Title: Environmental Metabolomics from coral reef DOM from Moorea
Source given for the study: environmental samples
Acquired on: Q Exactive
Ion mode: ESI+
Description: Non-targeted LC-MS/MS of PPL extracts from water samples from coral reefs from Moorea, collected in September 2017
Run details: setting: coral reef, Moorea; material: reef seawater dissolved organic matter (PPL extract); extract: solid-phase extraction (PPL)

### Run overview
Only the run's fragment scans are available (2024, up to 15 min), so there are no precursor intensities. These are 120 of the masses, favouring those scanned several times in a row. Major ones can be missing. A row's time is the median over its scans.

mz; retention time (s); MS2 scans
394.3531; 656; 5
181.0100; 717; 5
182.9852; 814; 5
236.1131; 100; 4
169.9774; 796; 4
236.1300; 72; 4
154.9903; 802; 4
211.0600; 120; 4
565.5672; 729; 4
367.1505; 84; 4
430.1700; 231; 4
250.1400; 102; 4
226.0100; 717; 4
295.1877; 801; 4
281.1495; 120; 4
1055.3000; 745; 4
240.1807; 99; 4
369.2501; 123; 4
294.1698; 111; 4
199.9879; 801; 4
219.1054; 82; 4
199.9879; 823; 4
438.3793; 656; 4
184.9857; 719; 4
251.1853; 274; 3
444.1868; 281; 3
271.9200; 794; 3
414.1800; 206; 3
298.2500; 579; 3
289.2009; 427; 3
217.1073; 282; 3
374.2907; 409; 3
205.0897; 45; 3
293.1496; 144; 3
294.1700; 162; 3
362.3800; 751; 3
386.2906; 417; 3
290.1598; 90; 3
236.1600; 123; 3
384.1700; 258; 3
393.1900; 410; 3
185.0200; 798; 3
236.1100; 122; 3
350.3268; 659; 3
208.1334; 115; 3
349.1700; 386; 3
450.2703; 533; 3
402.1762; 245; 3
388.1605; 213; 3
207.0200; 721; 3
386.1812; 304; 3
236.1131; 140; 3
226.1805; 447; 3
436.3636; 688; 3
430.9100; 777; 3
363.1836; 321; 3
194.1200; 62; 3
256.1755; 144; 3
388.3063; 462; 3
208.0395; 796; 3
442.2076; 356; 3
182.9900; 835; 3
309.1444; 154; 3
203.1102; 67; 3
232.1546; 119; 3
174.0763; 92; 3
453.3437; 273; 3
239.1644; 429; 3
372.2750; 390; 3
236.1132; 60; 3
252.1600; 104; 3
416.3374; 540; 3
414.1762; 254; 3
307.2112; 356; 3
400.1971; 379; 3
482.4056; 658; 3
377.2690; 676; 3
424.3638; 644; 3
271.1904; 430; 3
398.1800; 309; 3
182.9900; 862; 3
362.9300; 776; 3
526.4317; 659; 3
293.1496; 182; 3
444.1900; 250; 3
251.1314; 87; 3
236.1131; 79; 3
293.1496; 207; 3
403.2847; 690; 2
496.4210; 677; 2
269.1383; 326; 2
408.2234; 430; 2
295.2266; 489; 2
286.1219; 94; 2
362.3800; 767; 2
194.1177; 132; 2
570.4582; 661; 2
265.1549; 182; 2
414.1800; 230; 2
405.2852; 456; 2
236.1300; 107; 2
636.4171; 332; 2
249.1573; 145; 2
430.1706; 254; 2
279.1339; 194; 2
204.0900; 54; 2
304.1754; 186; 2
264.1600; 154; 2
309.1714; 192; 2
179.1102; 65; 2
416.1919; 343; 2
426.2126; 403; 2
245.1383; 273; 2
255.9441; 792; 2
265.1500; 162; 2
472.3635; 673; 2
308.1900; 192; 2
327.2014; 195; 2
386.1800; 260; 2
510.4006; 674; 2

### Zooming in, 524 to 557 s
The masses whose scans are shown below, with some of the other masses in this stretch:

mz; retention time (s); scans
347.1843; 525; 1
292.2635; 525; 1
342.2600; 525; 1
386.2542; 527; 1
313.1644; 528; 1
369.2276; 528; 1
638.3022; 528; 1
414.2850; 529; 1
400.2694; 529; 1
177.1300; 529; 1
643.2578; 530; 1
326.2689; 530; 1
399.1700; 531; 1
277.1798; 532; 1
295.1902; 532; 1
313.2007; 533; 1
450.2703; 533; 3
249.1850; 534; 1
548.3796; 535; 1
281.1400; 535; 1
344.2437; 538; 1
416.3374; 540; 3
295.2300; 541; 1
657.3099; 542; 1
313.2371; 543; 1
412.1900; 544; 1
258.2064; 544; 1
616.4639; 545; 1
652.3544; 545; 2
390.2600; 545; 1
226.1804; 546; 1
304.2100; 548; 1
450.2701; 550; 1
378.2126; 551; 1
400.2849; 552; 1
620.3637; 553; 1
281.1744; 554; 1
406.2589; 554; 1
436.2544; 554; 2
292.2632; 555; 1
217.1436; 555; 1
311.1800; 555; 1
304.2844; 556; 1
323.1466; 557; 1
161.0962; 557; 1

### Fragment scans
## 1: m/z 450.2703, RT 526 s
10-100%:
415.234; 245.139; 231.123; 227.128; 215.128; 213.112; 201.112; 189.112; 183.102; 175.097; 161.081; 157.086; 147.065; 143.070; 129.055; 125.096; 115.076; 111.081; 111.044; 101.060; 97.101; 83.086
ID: Ion C21H40NO9+, likely [M+NH4]+ of C21H36O9; structure open. (p = 0.98).
Peaks: 83.086 C6H11+ | 97.101 C7H13+ | 101.060 C5H9O2+ | 111.044 C6H7O2+ | 111.081 C7H11O+ | 115.076 C6H11O2+ | 125.096 C8H13O+ | 129.055 C6H9O3+ | 143.070 C7H11O3+ | 147.065 C6H11O4+ | 157.086 C8H13O3+ | 161.081 C7H13O4+ | 175.097 C8H15O4+ | 183.102 C10H15O3+ | 189.112 C9H17O4+ | 201.112 C10H17O4+ | 213.112 C11H17O4+ | 215.128 C11H19O4+ | 227.128 C12H19O4+ | 231.123 C11H19O5+ | 245.139 C12H21O5+ | 415.234 C21H35O8+ (H2O + NH3 lost)

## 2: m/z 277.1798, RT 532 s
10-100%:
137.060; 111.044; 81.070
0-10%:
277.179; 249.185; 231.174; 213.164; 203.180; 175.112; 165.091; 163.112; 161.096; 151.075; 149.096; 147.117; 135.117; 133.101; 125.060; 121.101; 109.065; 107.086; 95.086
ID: The ion is C17H25O3+. (p = 1.00).
Peaks: 81.070 C6H9+ | 109.065 C7H9O+ | 111.044 C6H7O2+ | 135.117 C10H15+ | 137.060 C8H9O2+ | 147.117 C11H15+ | 161.096 C11H13O+ | 175.112 C12H15O+ | 203.180 C15H23+ (C2H2O3 lost) | 231.174 C16H23O+ (CH2O2 lost) | 249.185 C16H25O2+ (CO lost) | 277.179 C17H25O3+ precursor

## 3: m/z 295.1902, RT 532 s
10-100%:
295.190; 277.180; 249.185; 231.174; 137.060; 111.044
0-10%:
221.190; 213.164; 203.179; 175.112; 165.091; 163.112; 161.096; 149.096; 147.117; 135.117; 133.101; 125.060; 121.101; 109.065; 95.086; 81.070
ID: The ion is C17H27O4+. (p = 0.99).
Peaks: 81.070 C6H9+ | 111.044 C6H7O2+ | 135.117 C10H15+ | 137.060 C8H9O2+ | 147.117 C11H15+ | 149.096 C10H13O+ | 161.096 C11H13O+ | 175.112 C12H15O+ | 203.179 C15H23+ (C2H4O4 lost) | 231.174 C16H23O+ (CH2O2 + H2O lost) | 249.185 C16H25O2+ (CH2O2 lost) | 277.180 C17H25O3+ (H2O lost) | 295.190 C17H27O4+ precursor

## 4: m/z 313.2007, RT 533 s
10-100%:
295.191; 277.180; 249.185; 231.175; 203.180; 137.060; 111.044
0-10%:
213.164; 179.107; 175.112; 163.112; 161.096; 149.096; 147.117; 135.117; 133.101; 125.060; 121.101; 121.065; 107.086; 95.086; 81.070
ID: The ion is C17H29O5+. (p = 0.99).
Peaks: 81.070 C6H9+ | 95.086 C7H11+ | 107.086 C8H11+ | 111.044 C6H7O2+ | 121.065 C8H9O+ | 121.101 C9H13+ | 125.060 C7H9O2+ | 133.101 C10H13+ | 135.117 C10H15+ | 137.060 C8H9O2+ | 147.117 C11H15+ | 149.096 C10H13O+ | 161.096 C11H13O+ | 163.112 C11H15O+ | 179.107 C11H15O2+ | 203.180 C15H23+ | 213.164 C16H21+ | 231.175 C16H23O+ | 249.185 C16H25O2+ (CH2O2 + H2O lost) | 277.180 C17H25O3+ (2 H2O lost) | 295.191 C17H27O4+ (H2O lost)

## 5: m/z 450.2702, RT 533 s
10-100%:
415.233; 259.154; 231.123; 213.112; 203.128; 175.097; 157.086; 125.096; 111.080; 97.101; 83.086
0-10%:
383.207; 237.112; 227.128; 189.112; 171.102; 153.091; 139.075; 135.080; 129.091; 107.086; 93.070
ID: Ion C21H40NO9+, likely [M+NH4]+ of C21H36O9; structure open. (p = 1.00).
Peaks: 83.086 C6H11+ | 97.101 C7H13+ | 107.086 C8H11+ | 111.080 C7H11O+ | 125.096 C8H13O+ | 129.091 C7H13O2+ | 135.080 C9H11O+ | 139.075 C8H11O2+ | 153.091 C9H13O2+ | 157.086 C8H13O3+ | 175.097 C8H15O4+ | 189.112 C9H17O4+ | 203.128 C10H19O4+ | 213.112 C11H17O4+ | 227.128 C12H19O4+ | 231.123 C11H19O5+ | 237.112 C13H17O4+ | 259.154 C13H23O5+ | 383.207 C20H31O7+ | 415.233 C21H35O8+ (H2O + NH3 lost)

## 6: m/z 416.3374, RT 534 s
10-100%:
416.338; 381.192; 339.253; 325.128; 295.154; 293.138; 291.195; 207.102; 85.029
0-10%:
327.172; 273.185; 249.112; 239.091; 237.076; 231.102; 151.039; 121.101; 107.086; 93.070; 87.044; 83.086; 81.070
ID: Lipid: CAR 16:0;O (C23H45NO5, [M+H]+).
Peaks: 81.070 C6H9+ | 83.086 C6H11+ | 85.029 C4H5O2+ | 87.044 C4H7O2+ | 107.086 C8H11+ | 121.101 C9H13+ | 151.039 C8H7O3+ | 207.102 C12H15O3+ | 339.253 C20H35O4+ | 416.338 C23H46NO5+ precursor

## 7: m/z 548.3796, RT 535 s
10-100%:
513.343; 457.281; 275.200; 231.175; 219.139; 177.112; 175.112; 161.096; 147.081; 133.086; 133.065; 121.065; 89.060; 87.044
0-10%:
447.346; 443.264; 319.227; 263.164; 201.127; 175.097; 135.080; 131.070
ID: Ion C28H54NO9+, likely [M+NH4]+ of C28H50O9; structure open. (p = 0.99).
Peaks: 87.044 C4H7O2+ | 89.060 C4H9O2+ | 121.065 C8H9O+ | 131.070 C6H11O3+ | 133.065 C9H9O+ | 133.086 C6H13O3+ | 135.080 C9H11O+ | 147.081 C10H11O+ | 161.096 C11H13O+ | 175.097 C8H15O4+ | 175.112 C12H15O+ | 177.112 C8H17O4+ | 201.127 C14H17O+ | 219.139 C14H19O2+ | 231.175 C16H23O+ | 263.164 C16H23O3+ | 275.200 C18H27O2+ | 513.343 C28H49O8+ (H2O + NH3 lost)

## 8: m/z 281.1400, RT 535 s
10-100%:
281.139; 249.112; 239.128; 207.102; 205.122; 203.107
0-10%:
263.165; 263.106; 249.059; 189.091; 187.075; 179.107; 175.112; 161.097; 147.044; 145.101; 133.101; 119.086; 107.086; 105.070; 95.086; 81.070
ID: Ion C15H21O5+, likely [M+H]+ of C15H20O5; structure open. (p = 0.87).
Peaks: 187.075 C12H11O2+ | 203.107 C13H15O2+ (C2H6O3 lost) | 205.122 C13H17O2+ (C2H4O3 lost) | 207.102 C12H15O3+ (C3H6O2 lost) | 239.128 C13H19O4+ (C2H2O lost) | 249.112 C14H17O4+ (CH4O lost) | 281.139 C15H21O5+ precursor

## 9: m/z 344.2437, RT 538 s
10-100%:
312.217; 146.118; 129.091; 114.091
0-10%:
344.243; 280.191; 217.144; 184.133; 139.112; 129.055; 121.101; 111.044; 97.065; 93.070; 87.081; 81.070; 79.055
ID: The ion is C18H34NO5+. (p = 1.00). Likely class: Fatty Acyls.
Peaks: 114.091 C6H12NO+ | 129.091 C7H13O2+ | 146.118 C7H16NO2+ | 312.217 C17H30NO4+ (CH4O lost) | 344.243 C18H34NO5+ precursor

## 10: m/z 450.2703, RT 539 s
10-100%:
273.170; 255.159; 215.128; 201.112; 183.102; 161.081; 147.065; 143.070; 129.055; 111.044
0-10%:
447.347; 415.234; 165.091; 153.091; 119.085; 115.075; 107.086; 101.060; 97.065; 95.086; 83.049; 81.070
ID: Ion C21H40NO9+, likely [M+NH4]+ of C21H36O9; structure open. (p = 0.98).
Peaks: 101.060 C5H9O2+ | 111.044 C6H7O2+ | 115.075 C6H11O2+ | 129.055 C6H9O3+ | 143.070 C7H11O3+ | 147.065 C6H11O4+ | 161.081 C7H13O4+ | 183.102 C10H15O3+ | 201.112 C10H17O4+ | 215.128 C11H19O4+ | 255.159 C14H23O4+ | 273.170 C14H25O5+ | 415.234 C21H35O8+ (H2O + NH3 lost)

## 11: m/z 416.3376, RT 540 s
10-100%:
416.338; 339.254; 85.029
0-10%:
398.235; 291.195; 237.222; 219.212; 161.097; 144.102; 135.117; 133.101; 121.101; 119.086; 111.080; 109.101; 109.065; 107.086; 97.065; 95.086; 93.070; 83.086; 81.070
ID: CAR 16:0;O, C23H45NO5, [M+H]+; acylcarnitine by its class-specific fragments.
Peaks: 81.070 C6H9+ | 85.029 C4H5O2+ | 95.086 C7H11+ | 121.101 C9H13+ | 237.222 C16H29O+ | 339.254 C20H35O4+ | 416.338 C23H46NO5+ precursor

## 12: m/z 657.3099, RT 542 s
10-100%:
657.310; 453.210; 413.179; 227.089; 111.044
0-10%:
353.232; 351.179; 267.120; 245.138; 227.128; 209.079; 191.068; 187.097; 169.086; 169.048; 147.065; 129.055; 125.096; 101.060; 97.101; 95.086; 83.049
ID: Ion C30H50NaO14+, likely [M+Na]+ of C30H50O14; structure open. (p = 0.96).
Peaks: 83.049 C5H7O+ | 97.101 C7H13+ | 101.060 C5H9O2+ | 111.044 C6H7O2+ | 125.096 C8H13O+ | 129.055 C6H9O3+ | 169.086 C9H13O3+ | 187.097 C9H15O4+ | 191.068 C9H12NaO3+ | 209.079 C9H14NaO4+ | 227.089 C9H16NaO5+ | 227.128 C12H19O4+ | 245.138 C12H21O5+ | 267.120 C12H20NaO5+ | 353.232 C20H33O5+ | 413.179 C18H30NaO9+ | 453.210 C21H34NaO9+ | 657.310 C30H50NaO14+ precursor

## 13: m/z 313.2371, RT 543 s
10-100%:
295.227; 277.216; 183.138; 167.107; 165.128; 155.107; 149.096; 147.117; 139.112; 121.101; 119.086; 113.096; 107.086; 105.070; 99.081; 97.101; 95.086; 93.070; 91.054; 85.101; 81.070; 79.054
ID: The ion is C18H33O4+. (p = 0.99).
Peaks: 79.054 C6H7+ | 81.070 C6H9+ | 85.101 C6H13+ | 91.054 C7H7+ | 93.070 C7H9+ | 95.086 C7H11+ | 97.101 C7H13+ | 99.081 C6H11O+ | 105.070 C8H9+ | 107.086 C8H11+ | 113.096 C7H13O+ | 119.086 C9H11+ | 121.101 C9H13+ | 139.112 C9H15O+ | 147.117 C11H15+ | 149.096 C10H13O+ | 155.107 C9H15O2+ | 165.128 C11H17O+ | 167.107 C10H15O2+ | 183.138 C11H19O2+ | 277.216 C18H29O2+ (2 H2O lost) | 295.227 C18H31O3+ (H2O lost)

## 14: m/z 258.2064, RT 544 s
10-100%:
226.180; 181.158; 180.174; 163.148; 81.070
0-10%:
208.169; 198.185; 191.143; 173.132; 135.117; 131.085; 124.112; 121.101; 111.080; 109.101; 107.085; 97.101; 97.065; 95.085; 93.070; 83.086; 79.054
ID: The ion is C14H28NO3+. (p = 1.00).
Peaks: 81.070 C6H9+ | 83.086 C6H11+ | 93.070 C7H9+ | 95.085 C7H11+ | 97.101 C7H13+ | 107.085 C8H11+ | 121.101 C9H13+ | 163.148 C12H19+ | 173.132 C13H17+ | 180.174 C12H22N+ (C2H6O3 lost) | 181.158 C12H21O+ (C2H7NO2 lost) | 198.185 C12H24NO+ (C2H4O2 lost) | 208.169 C13H22NO+ | 226.180 C13H24NO2+ (CH4O lost)

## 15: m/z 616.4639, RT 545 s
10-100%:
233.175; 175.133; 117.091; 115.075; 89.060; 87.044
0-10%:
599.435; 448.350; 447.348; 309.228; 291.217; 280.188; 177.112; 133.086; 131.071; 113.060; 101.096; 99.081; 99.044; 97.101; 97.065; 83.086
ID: [M+NH4]+ of C30H62O11: PPG (10), CC(O)COC(C)COC(C)COC(C)COC(C)COC(C)COC(C)COC(C)COC(C)COC(C)CO, or an isomer much like it. (p = 0.93). Likely class: Organooxygen compounds.
Possible structures for C30H62O11 [M+NH4]+ (probability): PPG (10), CC(O)COC(C)COC(C)COC(C)COC(C)COC(C)COC(C)COC(C)COC(C)COC(C)CO, p=47% | CC(O)COC(C)COC(C)COC(C)COC(C)COCC(C)OCC(C)OCC(C)OCC(C)OCC(C)O, p=10% | something else, p=43%
Peaks: 87.044 C4H7O2+ | 89.060 C4H9O2+ | 99.081 C6H11O+ | 115.075 C6H11O2+ | 117.091 C6H13O2+ | 133.086 C6H13O3+ | 175.133 C9H19O3+ | 233.175 C12H25O4+

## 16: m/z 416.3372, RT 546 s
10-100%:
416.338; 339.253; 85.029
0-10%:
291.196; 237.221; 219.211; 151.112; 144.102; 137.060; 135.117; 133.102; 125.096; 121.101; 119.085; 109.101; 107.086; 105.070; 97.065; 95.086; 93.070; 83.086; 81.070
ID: Lipid: CAR 16:0;O (C23H45NO5, [M+H]+).
Peaks: 81.070 C6H9+ | 85.029 C4H5O2+ | 151.112 C10H15O+ | 339.253 C20H35O4+ | 416.338 C23H46NO5+ precursor

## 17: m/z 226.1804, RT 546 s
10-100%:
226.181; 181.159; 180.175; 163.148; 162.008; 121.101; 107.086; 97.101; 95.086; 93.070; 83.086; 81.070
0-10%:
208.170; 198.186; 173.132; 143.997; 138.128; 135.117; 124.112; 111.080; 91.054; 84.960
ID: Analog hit: Brassylic acid | O=C(O)CCCCCCCCCCCC(=O)O | [M+H-H2O]+ | delta -0.9840 | +HN -O. Ion formula C13H24NO2+. The link is tentative.
Peaks: 81.070 C6H9+ | 83.086 C6H11+ | 91.054 C7H7+ | 93.070 C7H9+ | 95.086 C7H11+ | 97.101 C7H13+ | 107.086 C8H11+ | 111.080 C7H11O+ | 121.101 C9H13+ | 124.112 C8H14N+ | 135.117 C10H15+ (C3H9NO2 lost) | 138.128 C9H16N+ (C4H8O2 lost) | 163.148 C12H19+ (CH5NO2 lost) | 173.132 C13H17+ (2 H2O + NH3 lost) | 180.175 C12H22N+ (CH2O2 lost) | 181.159 C12H21O+ (CH3NO lost) | 208.170 C13H22NO+ (H2O lost) | 226.181 C13H24NO2+ precursor

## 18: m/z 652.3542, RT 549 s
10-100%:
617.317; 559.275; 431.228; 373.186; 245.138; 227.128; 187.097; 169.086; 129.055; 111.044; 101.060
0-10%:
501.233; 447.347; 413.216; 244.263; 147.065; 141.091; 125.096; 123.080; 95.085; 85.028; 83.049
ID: Elutes with scan 12, and together they fit one molecule, C30H50O14, as [M+Na]+ there and [M+NH4]+ here. That would make the ion C30H54NO14+.
Peaks: 83.049 C5H7O+ | 101.060 C5H9O2+ | 111.044 C6H7O2+ | 129.055 C6H9O3+ | 147.065 C6H11O4+ | 169.086 C9H13O3+ | 187.097 C9H15O4+ | 227.128 C12H19O4+ | 245.138 C12H21O5+ | 373.186 C18H29O8+ | 431.228 C21H35O9+ | 559.275 C27H43O12+ | 617.317 C30H49O13+ (H2O + NH3 lost)

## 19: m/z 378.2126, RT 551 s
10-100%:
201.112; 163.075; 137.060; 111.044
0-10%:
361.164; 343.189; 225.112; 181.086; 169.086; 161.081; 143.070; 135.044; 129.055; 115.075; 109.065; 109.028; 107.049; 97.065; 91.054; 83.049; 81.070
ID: Ion C17H32NO8+, likely [M+NH4]+ of C17H28O8; structure open. (p = 0.96).
Peaks: 109.028 C6H5O2+ | 111.044 C6H7O2+ | 115.075 C6H11O2+ | 129.055 C6H9O3+ | 137.060 C8H9O2+ | 143.070 C7H11O3+ | 161.081 C7H13O4+ | 163.075 C10H11O2+ | 181.086 C10H13O3+ | 201.112 C10H17O4+

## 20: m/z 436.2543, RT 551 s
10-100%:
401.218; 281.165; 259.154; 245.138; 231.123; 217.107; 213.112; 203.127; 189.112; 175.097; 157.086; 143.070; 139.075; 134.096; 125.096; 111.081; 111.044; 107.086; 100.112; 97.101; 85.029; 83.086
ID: The ion is C20H38NO9+. (p = 0.99).
Peaks: 83.086 C6H11+ | 85.029 C4H5O2+ | 97.101 C7H13+ | 107.086 C8H11+ | 111.044 C6H7O2+ | 111.081 C7H11O+ | 125.096 C8H13O+ | 139.075 C8H11O2+ | 143.070 C7H11O3+ | 157.086 C8H13O3+ | 175.097 C8H15O4+ | 189.112 C9H17O4+ | 203.127 C10H19O4+ | 213.112 C11H17O4+ | 217.107 C10H17O5+ | 231.123 C11H19O5+ | 245.138 C12H21O5+ | 259.154 C13H23O5+ | 401.218 C20H33O8+ (H2O + NH3 lost)

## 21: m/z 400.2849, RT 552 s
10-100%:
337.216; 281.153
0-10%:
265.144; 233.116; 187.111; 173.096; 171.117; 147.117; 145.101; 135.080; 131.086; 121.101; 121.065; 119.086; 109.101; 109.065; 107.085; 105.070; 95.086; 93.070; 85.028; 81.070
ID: Ion formula probably C25H38NO3+. Much of the strong signal is not assigned to this ion.

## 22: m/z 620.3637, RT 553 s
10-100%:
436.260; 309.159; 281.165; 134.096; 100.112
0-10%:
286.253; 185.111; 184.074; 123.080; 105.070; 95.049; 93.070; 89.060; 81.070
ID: Low-mass fragments fit 134.096 C9H12N+, 100.112 C6H14N+.

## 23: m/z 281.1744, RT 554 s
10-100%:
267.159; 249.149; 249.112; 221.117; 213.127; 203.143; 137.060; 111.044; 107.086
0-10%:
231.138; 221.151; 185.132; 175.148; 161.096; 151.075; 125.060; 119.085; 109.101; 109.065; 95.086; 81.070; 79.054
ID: Ion C16H25O4+, likely [M+H]+ of C16H24O4; structure open. (p = 0.85).
Peaks: 79.054 C6H7+ | 81.070 C6H9+ | 95.086 C7H11+ | 107.086 C8H11+ | 109.065 C7H9O+ | 111.044 C6H7O2+ | 119.085 C9H11+ | 125.060 C7H9O2+ | 137.060 C8H9O2+ | 161.096 C11H13O+ | 175.148 C13H19+ | 185.132 C14H17+ | 203.143 C14H19O+ (C2H6O3 lost) | 213.127 C15H17O+ | 221.117 C13H17O3+ (C3H8O lost) | 231.138 C15H19O2+ | 249.149 C15H21O3+ (CH4O lost) | 267.159 C15H23O4+ (CH2 lost)

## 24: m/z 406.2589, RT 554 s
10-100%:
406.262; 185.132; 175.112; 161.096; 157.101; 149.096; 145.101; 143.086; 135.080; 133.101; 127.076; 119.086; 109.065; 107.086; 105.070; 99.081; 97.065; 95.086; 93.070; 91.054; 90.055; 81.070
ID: The ion is C23H36NO5+. (p = 1.00).
Peaks: 81.070 C6H9+ | 90.055 C3H8NO2+ | 91.054 C7H7+ | 93.070 C7H9+ | 95.086 C7H11+ | 97.065 C6H9O+ | 99.081 C6H11O+ | 105.070 C8H9+ | 107.086 C8H11+ | 109.065 C7H9O+ | 119.086 C9H11+ | 127.076 C7H11O2+ | 133.101 C10H13+ | 135.080 C9H11O+ | 143.086 C11H11+ | 145.101 C11H13+ | 149.096 C10H13O+ | 157.101 C12H13+ | 161.096 C11H13O+ | 175.112 C12H15O+ | 185.132 C14H17+ | 406.262 C23H36NO5+ precursor

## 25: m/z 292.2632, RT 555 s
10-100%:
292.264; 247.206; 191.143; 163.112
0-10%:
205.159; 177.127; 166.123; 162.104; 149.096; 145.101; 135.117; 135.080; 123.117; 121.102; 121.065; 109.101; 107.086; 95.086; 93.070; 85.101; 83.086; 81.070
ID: The ion is C19H34NO+. (p = 1.00).
Peaks: 135.080 C9H11O+ | 149.096 C10H13O+ | 163.112 C11H15O+ | 177.127 C12H17O+ | 191.143 C13H19O+ | 247.206 C17H27O+ (C2H7N lost) | 292.264 C19H34NO+ precursor

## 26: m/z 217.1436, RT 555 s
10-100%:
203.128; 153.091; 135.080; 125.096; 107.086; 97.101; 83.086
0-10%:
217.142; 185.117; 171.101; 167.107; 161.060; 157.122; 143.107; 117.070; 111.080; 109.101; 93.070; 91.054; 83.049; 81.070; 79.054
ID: Likely Dimethyl azelate, COC(=O)CCCCCCCC(=O)OC (C11H20O4, [M+H]+). (p = 0.71).
Possible structures for C11H20O4 [M+H]+ (probability): Dimethyl azelate, COC(=O)CCCCCCCC(=O)OC, p=71% | 10-Methoxy-10-oxodecanoic acid, COC(=O)CCCCCCCCC(=O)O, p=4% | something else, p=25%
Peaks: 79.054 C6H7+ | 81.070 C6H9+ | 83.086 C6H11+ | 93.070 C7H9+ | 97.101 C7H13+ | 107.086 C8H11+ | 125.096 C8H13O+ (C3H8O3 lost) | 135.080 C9H11O+ | 153.091 C9H13O2+ | 157.122 C9H17O2+ from *CCCCCCCC(=O)OC | 171.101 C9H15O3+ (C2H6O lost) | 203.128 C10H19O4+ (CH2 lost) | 217.142 C11H21O4+ precursor

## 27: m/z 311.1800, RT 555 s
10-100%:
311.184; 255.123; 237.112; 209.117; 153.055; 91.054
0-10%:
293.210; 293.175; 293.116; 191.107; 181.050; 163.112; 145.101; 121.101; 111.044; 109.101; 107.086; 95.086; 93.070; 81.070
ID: Low-mass fragments fit 111.044 C6H7O2+, 107.086 C8H11+, 95.086 C7H11+, 91.054 C7H7+, 81.070 C6H9+.

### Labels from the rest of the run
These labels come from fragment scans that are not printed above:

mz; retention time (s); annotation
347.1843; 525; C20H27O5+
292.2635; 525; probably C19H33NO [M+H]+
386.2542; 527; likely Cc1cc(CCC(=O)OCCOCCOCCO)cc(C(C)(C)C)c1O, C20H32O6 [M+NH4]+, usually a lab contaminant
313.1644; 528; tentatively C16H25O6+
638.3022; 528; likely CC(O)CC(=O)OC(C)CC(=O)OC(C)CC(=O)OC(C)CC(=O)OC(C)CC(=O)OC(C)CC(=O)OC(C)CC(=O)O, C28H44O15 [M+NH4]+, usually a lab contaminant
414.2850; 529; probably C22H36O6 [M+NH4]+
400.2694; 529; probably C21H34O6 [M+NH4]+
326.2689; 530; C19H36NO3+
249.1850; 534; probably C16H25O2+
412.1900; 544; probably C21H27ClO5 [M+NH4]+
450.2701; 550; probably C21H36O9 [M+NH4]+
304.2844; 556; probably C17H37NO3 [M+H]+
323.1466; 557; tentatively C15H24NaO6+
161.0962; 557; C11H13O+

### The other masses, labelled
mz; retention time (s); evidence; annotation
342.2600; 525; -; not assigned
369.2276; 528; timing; probably [M+H]+ of the molecule that gives 386.2542 (likely Cc1cc(CCC(=O)OCCOCCOCCO)cc(C(C)(C)C)c1O), usually a lab contaminant
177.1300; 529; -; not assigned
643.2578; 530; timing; probably [M+Na]+ of the molecule that gives 638.3022 (C28H44O15), usually a lab contaminant
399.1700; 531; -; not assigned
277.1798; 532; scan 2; C17H25O3+
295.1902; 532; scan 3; C17H27O4+
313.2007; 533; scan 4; C17H29O5+
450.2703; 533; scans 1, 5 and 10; probably C21H36O9 [M+NH4]+
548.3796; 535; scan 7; probably C28H50O9 [M+NH4]+
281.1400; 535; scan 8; probably C15H20O5 [M+H]+
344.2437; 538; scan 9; C18H34NO5+
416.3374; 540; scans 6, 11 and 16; CAR 16:0;O, C23H45NO5 [M+H]+
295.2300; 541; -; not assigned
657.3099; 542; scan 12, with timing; probably [M+Na]+ of the molecule that gives 652.3544 (C30H50O14)
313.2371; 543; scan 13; C18H33O4+
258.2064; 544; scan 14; C14H28NO3+
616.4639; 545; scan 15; PPG (10) or an isomer, C30H62O11 [M+NH4]+, usually a lab contaminant
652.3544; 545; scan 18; probably C30H50O14 [M+NH4]+
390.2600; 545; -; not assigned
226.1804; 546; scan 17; C13H24NO2+
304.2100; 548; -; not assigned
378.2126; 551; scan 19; probably C17H28O8 [M+NH4]+
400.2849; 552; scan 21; tentatively C25H38NO3+ (the spectrum may be mixed)
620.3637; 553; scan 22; not assigned
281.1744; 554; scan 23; probably C16H24O4 [M+H]+
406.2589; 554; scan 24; C23H36NO5+
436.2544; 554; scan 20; C20H38NO9+
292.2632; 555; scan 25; C19H34NO+
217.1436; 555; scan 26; likely Dimethyl azelate, C11H20O4 [M+H]+
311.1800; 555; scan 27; not assigned

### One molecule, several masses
- At 527 s, 2 masses probably come from one molecule, likely Cc1cc(CCC(=O)OCCOCCOCCO)cc(C(C)(C)C)c1O (C20H32O6), usually a lab contaminant: 386.2542 [M+NH4]+ and 369.2276 [M+H]+.
- At 528 s, 2 masses probably come from one molecule, likely CC(O)CC(=O)OC(C)CC(=O)OC(C)CC(=O)OC(C)CC(=O)OC(C)CC(=O)OC(C)CC(=O)OC(C)CC(=O)O (C28H44O15), usually a lab contaminant: 638.3022 [M+NH4]+ and 643.2578 [M+Na]+.
- At 545 s, 2 masses probably come from one molecule, C30H50O14: 652.3544 [M+NH4]+ and 657.3099 [M+Na]+.